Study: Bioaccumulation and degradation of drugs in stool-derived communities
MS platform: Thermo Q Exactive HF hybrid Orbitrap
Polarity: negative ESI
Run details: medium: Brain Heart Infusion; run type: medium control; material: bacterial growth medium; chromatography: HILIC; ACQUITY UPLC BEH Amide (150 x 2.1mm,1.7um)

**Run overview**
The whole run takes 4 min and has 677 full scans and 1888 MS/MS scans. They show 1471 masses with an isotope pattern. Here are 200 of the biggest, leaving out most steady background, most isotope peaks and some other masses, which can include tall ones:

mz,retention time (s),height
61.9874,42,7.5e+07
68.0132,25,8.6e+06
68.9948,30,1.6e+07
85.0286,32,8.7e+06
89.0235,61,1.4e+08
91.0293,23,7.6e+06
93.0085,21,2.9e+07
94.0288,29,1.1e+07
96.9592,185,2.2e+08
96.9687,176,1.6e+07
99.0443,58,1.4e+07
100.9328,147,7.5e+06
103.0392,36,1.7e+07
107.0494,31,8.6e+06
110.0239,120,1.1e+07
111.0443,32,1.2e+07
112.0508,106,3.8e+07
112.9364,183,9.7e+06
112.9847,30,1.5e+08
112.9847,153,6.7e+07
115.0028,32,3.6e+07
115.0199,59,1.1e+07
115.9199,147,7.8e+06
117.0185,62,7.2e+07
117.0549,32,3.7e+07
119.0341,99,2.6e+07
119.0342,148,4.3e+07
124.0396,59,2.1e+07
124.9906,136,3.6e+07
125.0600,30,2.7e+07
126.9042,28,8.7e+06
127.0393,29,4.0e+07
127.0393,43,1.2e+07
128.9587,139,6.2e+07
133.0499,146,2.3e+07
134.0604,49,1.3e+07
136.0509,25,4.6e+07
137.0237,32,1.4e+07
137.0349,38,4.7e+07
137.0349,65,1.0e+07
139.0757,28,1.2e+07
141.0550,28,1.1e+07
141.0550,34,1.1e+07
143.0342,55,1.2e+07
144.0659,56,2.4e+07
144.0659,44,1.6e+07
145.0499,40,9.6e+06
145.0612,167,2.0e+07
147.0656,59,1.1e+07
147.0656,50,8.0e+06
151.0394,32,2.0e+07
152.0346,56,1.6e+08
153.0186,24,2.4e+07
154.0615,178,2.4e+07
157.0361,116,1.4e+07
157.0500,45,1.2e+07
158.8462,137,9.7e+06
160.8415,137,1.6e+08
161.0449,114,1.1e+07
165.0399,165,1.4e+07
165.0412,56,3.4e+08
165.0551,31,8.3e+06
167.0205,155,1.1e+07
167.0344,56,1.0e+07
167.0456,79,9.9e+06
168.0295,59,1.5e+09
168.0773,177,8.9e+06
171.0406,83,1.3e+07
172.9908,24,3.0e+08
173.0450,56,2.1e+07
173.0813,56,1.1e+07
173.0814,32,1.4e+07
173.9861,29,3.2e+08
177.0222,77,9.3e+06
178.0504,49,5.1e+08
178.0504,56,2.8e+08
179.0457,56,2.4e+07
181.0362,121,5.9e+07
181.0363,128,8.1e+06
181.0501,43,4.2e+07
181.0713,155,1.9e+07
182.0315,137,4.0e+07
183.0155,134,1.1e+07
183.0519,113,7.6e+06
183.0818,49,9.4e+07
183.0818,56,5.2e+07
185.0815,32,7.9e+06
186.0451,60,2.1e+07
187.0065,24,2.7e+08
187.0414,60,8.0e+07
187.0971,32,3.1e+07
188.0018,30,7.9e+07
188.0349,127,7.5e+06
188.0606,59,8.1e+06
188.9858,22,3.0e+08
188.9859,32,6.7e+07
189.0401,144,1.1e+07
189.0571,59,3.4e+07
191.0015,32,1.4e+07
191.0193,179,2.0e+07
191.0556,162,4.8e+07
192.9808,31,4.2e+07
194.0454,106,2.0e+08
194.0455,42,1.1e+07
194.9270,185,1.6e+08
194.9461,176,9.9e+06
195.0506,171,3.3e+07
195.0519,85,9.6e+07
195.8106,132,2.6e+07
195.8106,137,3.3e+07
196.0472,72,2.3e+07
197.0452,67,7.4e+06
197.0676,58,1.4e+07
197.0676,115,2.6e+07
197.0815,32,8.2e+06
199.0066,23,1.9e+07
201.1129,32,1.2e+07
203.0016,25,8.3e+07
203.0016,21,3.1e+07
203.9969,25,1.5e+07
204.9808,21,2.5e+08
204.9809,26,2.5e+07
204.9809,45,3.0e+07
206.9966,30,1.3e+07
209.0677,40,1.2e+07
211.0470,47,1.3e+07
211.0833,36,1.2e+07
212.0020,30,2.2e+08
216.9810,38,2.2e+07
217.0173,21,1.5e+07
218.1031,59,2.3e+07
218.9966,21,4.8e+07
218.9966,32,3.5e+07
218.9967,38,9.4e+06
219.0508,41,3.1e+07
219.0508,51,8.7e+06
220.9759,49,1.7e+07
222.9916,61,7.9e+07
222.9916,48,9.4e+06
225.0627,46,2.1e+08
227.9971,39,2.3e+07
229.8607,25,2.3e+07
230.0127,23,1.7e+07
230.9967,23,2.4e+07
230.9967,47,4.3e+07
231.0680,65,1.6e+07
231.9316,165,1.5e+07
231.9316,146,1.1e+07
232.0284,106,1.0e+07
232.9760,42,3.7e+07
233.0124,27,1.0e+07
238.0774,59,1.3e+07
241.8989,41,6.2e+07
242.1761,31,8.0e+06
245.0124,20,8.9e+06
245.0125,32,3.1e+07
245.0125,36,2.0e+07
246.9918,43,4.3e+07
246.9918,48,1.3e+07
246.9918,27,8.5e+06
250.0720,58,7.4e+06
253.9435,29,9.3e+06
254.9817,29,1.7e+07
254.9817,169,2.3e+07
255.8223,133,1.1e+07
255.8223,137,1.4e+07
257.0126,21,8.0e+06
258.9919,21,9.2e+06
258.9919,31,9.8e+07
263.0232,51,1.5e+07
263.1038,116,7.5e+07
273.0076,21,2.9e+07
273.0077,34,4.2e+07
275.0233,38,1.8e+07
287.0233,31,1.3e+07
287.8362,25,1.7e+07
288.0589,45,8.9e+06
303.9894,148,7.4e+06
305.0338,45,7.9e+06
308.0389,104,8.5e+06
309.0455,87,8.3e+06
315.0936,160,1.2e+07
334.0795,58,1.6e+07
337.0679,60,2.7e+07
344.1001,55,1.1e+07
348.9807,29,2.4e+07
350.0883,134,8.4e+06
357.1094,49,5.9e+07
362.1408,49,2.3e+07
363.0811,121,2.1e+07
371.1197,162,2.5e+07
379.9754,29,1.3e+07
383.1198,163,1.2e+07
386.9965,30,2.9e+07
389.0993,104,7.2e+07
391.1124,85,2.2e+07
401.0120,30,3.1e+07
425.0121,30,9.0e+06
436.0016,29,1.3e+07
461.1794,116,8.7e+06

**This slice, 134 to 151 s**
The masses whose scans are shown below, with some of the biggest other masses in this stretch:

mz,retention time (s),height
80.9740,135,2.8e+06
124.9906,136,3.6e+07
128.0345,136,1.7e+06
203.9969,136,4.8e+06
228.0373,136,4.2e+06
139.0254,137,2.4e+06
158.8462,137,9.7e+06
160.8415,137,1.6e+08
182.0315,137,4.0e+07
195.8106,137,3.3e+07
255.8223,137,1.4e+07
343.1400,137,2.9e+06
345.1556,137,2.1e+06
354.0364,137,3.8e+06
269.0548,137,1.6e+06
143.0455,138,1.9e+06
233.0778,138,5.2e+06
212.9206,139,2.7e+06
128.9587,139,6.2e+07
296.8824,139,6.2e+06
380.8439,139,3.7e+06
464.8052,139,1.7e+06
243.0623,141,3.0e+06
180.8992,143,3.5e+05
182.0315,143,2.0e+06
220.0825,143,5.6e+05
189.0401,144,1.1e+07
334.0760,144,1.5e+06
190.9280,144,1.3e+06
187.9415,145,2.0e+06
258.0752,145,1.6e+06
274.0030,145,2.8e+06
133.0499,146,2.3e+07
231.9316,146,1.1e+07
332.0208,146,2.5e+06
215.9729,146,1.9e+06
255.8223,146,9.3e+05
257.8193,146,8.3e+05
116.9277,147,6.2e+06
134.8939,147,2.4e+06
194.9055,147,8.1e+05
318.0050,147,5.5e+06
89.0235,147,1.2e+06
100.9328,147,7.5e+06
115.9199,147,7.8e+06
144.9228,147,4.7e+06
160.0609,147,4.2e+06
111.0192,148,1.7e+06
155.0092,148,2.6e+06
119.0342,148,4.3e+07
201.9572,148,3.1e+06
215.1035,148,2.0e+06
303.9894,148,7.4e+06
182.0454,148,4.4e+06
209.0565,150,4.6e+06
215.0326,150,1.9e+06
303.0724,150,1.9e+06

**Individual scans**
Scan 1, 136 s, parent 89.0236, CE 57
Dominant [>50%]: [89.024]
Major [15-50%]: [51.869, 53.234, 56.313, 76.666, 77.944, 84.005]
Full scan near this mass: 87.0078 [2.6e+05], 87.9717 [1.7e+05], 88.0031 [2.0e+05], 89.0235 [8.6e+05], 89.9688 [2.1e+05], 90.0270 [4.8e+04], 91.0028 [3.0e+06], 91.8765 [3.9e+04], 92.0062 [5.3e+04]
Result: Composition C3H5O3-; not identified further. This scan alone may not settle the call. Much of the strong signal is not assigned to this ion.

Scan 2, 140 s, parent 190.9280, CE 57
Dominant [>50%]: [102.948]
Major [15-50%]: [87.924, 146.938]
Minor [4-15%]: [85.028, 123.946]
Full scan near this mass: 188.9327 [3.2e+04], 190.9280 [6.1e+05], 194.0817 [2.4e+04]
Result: Likely inorganic or metal-containing ion.

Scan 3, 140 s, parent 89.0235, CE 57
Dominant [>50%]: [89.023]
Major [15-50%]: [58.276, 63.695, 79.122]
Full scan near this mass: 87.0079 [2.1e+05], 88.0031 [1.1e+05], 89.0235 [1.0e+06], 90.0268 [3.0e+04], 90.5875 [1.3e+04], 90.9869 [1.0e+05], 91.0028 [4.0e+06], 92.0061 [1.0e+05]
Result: Composition C3H5O3-; not identified further. This scan alone may not settle the call.

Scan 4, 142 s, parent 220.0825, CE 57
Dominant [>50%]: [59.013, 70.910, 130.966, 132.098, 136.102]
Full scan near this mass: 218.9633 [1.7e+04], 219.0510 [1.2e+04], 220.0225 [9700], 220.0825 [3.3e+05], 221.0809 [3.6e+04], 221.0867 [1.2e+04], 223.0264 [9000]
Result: Best ion formula, uncertain: C8H14NO6-. Much of the strong signal is not assigned to this ion.

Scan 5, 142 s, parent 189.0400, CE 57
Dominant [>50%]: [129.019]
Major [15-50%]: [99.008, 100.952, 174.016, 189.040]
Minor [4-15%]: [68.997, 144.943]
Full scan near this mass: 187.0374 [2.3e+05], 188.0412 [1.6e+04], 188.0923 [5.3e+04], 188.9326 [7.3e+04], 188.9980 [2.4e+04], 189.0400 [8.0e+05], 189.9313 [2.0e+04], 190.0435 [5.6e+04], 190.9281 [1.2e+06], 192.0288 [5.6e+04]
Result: Composition C7H9O6-; not identified further.
Peak assignments:
- 68.997 C3HO2-
- 99.008 C4H3O3-
- 129.019 C5H5O4-
- 189.040 precursor

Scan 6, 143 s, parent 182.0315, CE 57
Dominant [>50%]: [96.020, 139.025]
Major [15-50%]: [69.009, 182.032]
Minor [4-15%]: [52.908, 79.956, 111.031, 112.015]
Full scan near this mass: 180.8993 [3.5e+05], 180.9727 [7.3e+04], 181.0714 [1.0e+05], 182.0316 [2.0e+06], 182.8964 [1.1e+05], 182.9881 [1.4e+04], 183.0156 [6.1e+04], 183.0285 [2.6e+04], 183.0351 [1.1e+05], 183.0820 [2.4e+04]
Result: Likely formula C5H5N5O3 ([M-H]-, ion C5H4N5O3-).
Peak assignments:
- 69.009 C2HN2O-
- 96.020 C3H2N3O-
- 112.015 C3H2N3O2-
- 139.025 C4H3N4O2-
- 182.032 precursor
Candidates for C5H5N5O3 [M-H]-, with the chance of each:
- 21% Spiroiminodihydantoin, NC1=NC2(NC(=O)NC2=O)C(=O)N1
- 9% 5-amino-3,7-dihydropurine-2,6,8-trione, NC12NC(=O)N=C1NC(=O)NC2=O
- 6% 2-amino-4-hydroxy-1,9-dihydropurine-6,8-dione, NC1=NC2(O)NC(=O)N=C2C(=O)N1
- 64% other

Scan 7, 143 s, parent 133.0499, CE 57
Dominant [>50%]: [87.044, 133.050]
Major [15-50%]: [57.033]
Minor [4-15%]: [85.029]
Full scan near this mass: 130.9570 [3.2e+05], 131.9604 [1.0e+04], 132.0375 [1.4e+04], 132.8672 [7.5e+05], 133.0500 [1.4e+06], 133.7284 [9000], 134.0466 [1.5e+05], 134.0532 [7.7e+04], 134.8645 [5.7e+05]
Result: Composition C5H9O4-; not identified further.
Peak assignments:
- 57.033 C3H5O-
- 85.029 C4H5O2-
- 87.044 C4H7O2-
- 133.050 precursor

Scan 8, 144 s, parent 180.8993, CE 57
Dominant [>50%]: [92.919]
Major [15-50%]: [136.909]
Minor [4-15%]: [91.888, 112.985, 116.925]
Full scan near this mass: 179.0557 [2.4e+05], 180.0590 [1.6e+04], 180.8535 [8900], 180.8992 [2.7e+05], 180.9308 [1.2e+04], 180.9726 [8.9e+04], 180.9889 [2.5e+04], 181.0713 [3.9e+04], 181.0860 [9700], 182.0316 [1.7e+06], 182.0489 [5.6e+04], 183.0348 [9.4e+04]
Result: Likely inorganic or metal-containing ion. This scan alone may not settle the call.

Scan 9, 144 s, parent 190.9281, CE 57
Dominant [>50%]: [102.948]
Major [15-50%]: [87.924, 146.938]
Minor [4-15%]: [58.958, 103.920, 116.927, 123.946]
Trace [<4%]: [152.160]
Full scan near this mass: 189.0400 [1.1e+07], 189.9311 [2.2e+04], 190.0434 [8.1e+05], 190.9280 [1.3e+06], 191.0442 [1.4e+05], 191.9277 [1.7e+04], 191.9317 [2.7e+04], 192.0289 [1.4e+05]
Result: Likely inorganic or metal-containing ion.

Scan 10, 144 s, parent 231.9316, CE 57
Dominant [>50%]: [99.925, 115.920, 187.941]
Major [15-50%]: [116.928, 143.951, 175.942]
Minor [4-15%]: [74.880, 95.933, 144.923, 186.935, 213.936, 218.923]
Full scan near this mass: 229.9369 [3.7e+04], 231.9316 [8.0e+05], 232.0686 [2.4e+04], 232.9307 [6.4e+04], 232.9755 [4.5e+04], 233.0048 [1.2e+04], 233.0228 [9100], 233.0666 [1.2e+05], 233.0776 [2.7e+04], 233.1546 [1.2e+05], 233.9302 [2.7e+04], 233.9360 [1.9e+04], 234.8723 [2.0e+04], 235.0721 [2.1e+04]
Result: Likely inorganic or metal-containing ion.

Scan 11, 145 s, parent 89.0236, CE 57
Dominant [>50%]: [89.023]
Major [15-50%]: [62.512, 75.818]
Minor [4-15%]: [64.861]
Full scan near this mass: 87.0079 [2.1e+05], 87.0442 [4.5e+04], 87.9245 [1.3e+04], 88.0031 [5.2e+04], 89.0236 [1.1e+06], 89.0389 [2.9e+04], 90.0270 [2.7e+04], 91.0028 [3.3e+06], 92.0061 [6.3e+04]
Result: Best ion formula, uncertain: C3H5O3-. This scan alone may not settle the call.

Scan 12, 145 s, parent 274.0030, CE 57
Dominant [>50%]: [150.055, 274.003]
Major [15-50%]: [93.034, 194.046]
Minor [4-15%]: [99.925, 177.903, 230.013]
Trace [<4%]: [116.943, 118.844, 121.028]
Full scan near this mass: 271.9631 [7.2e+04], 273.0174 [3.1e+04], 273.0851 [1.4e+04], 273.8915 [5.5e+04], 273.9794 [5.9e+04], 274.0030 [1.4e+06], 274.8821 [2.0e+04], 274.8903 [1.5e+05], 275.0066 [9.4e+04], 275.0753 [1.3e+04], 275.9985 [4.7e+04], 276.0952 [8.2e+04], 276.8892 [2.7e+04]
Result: Likely formula C9H9NO7S ([M-H]-, ion C9H8NO7S-).
Peak assignments:
- 93.034 C6H5O-
- 121.028 C7H5O2-
- 150.055 C8H8NO2-
- 194.046 C9H8NO4-
- 230.013 C8H8NO5S-
- 274.003 precursor
Candidates for C9H9NO7S [M-H]-, with the chance of each:
- 26% 4-Hydroxyhippuric acid sulfate, O=C(O)CNC(=O)c1cccc(OS(=O)(=O)O)c1
- 74% other

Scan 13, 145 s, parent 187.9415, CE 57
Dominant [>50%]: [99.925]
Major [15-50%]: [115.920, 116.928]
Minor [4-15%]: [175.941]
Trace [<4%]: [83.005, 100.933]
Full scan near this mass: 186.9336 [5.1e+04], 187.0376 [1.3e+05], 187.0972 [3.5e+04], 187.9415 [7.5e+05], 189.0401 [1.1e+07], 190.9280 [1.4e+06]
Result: Likely inorganic or metal-containing ion.

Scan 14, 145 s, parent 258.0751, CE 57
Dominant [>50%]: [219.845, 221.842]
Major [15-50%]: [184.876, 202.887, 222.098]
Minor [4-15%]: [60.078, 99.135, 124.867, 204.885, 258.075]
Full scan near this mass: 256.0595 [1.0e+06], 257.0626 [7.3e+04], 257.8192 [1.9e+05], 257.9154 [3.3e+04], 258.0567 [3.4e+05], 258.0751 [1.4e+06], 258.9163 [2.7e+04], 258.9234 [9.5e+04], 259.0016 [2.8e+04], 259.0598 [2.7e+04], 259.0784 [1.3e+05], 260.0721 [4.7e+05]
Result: Likely inorganic or metal-containing ion.

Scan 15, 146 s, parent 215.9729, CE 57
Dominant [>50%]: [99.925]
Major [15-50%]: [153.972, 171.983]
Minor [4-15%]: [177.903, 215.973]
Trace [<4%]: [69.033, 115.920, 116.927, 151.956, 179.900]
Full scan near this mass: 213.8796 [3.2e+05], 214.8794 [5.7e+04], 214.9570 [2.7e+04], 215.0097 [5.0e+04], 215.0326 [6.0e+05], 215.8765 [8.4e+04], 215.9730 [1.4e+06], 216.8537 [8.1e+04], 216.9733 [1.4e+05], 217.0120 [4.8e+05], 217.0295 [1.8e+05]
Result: Likely inorganic or metal-containing ion.

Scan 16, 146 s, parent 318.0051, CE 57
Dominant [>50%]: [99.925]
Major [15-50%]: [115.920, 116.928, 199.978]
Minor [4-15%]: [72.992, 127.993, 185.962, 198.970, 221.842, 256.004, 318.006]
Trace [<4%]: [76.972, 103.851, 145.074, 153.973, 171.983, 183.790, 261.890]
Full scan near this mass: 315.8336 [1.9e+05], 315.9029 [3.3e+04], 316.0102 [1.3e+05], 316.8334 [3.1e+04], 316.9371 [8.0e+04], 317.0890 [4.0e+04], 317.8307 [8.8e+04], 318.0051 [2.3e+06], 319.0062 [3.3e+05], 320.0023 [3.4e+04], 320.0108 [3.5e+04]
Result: Likely inorganic or metal-containing ion.

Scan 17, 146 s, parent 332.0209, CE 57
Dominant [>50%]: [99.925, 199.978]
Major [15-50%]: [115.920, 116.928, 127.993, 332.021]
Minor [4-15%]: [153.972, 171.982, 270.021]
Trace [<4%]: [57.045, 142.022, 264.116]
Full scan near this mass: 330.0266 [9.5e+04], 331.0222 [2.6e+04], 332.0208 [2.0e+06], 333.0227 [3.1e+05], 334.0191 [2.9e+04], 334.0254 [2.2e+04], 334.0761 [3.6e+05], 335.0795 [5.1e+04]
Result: Likely inorganic or metal-containing ion.

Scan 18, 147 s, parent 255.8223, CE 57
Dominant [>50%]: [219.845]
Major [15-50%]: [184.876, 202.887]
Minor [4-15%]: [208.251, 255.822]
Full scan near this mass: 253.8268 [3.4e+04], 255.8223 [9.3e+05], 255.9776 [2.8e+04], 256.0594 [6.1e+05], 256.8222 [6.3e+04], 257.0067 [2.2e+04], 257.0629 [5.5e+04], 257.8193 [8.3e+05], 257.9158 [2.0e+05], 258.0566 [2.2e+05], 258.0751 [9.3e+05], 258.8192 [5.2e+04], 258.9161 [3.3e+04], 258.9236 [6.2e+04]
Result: Likely inorganic or metal-containing ion.

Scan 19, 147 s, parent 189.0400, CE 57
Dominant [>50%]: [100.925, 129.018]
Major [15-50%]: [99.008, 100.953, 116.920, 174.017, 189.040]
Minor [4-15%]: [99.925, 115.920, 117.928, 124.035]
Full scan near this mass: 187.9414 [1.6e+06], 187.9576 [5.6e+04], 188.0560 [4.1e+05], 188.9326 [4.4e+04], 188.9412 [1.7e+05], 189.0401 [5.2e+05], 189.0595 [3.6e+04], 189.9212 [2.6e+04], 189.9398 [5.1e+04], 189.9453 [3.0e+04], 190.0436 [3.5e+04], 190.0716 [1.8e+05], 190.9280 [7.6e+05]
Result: Best ion formula, uncertain: C7H9O6-.
Peak assignments:
- 99.008 C4H3O3-
- 129.018 C5H5O4-
- 189.040 precursor

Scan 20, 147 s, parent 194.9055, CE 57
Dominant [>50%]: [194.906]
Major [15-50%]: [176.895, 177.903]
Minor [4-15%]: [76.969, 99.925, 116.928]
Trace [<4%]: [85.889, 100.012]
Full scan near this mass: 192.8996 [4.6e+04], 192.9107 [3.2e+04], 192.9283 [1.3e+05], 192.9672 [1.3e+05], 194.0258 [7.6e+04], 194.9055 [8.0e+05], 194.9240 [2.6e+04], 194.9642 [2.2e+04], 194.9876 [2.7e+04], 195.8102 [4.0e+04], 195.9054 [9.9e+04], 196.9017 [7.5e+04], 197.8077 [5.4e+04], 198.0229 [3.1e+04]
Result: Likely inorganic or metal-containing ion.

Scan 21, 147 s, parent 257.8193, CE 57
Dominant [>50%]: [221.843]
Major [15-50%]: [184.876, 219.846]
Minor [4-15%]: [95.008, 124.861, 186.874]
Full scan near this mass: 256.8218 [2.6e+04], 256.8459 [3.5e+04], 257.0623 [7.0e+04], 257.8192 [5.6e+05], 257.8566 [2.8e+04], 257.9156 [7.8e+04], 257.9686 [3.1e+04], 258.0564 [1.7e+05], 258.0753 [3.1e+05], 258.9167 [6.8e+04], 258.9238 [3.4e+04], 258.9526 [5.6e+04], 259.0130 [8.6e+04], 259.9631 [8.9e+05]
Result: Likely inorganic or metal-containing ion. The spectrum may be mixed.

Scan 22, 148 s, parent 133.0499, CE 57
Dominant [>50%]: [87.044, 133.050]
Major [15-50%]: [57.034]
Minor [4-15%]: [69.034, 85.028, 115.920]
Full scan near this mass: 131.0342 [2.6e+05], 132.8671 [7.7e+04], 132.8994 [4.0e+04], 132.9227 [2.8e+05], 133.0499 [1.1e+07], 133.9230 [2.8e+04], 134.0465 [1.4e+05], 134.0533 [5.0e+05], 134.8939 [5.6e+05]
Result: Composition C5H9O4-; not identified further.
Peak assignments:
- 57.034 C3H5O-
- 69.034 C4H5O-
- 85.028 C4H5O2-
- 87.044 C4H7O2-
- 133.050 precursor

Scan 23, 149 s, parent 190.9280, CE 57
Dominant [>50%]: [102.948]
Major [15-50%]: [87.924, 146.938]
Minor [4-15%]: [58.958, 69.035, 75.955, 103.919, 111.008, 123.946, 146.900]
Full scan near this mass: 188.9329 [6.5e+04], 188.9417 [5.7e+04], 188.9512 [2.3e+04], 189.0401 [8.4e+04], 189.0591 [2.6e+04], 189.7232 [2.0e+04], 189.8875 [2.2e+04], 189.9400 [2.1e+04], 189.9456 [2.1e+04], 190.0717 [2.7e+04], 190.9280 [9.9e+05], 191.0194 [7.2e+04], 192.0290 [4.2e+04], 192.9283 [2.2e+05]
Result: Likely inorganic or metal-containing ion.

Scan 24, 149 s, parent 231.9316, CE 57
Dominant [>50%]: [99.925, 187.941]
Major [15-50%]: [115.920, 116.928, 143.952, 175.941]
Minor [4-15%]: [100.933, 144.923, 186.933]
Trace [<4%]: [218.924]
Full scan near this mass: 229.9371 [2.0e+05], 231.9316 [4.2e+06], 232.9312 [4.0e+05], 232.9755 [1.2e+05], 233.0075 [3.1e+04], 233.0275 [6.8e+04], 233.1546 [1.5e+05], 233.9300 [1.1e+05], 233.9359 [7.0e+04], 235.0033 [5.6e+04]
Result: Likely inorganic or metal-containing ion.

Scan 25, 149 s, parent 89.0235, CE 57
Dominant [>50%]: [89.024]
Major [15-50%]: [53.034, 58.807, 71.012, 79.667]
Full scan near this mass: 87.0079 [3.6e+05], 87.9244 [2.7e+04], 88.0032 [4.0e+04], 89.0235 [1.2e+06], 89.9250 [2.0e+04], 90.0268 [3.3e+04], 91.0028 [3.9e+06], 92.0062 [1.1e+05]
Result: Best ion formula, uncertain: C3H5O3-. Possibly formed in the source.

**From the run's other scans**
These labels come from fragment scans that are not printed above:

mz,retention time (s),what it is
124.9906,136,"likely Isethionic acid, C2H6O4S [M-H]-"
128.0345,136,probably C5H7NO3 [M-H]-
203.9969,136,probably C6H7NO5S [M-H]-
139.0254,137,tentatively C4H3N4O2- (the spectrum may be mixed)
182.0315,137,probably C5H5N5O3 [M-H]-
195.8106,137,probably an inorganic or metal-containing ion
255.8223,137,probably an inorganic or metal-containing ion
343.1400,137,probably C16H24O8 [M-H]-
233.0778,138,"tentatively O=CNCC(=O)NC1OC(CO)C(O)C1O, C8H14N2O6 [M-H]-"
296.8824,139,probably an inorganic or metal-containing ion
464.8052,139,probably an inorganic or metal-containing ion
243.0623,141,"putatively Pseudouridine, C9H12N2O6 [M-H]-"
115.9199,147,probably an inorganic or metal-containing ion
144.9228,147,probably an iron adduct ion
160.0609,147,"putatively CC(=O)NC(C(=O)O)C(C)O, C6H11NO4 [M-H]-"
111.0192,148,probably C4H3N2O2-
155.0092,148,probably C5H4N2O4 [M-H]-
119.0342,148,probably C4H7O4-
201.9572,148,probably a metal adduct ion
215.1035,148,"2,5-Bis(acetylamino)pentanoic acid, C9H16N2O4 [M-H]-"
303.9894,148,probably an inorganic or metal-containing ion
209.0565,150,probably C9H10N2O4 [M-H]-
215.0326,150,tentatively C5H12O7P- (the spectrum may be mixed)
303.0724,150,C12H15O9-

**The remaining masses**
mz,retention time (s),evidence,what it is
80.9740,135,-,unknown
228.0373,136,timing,probably [M+HCOO]- of the molecule that gives 182.0315 (C5H5N5O3)
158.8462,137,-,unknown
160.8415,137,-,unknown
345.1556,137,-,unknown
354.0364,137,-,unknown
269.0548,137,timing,probably [M+Cl]- of the molecule that gives 233.0778 (tentatively O=CNCC(=O)NC1OC(CO)C(O)C1O)
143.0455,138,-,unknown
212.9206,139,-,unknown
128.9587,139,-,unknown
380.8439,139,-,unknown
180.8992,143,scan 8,probably an inorganic or metal-containing ion
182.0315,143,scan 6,probably C5H5N5O3 [M-H]-
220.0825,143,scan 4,tentatively C8H14NO6- (the spectrum may be mixed)
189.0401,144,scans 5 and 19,C7H9O6-
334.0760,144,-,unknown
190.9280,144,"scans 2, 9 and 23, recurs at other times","probably an inorganic or metal-containing ion (perhaps background, or a peak's tail)"
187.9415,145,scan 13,probably an inorganic or metal-containing ion
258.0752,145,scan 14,probably an inorganic or metal-containing ion
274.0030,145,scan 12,probably C9H9NO7S [M-H]-
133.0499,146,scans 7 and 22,C5H9O4-
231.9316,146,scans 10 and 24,probably an inorganic or metal-containing ion
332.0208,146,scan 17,probably an inorganic or metal-containing ion
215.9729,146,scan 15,probably an inorganic or metal-containing ion
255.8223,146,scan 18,probably an inorganic or metal-containing ion
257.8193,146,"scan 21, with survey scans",probably an isotope peak of 255.8223
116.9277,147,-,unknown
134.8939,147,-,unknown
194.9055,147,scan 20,probably an inorganic or metal-containing ion
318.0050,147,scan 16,probably an inorganic or metal-containing ion
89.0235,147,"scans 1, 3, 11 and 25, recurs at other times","probably C3H5O3- (the spectrum may be mixed) (perhaps background, or a peak's tail)"
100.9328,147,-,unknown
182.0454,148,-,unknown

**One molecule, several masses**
- At 137 s, 2 masses probably come from one molecule, C5H5N5O3: 182.0315 [M-H]- and 228.0373 [M+HCOO]-.
- At 138 s, 2 masses probably come from one molecule, tentatively O=CNCC(=O)NC1OC(CO)C(O)C1O (C8H14N2O6): 233.0778 [M-H]- and 269.0548 [M+Cl]-.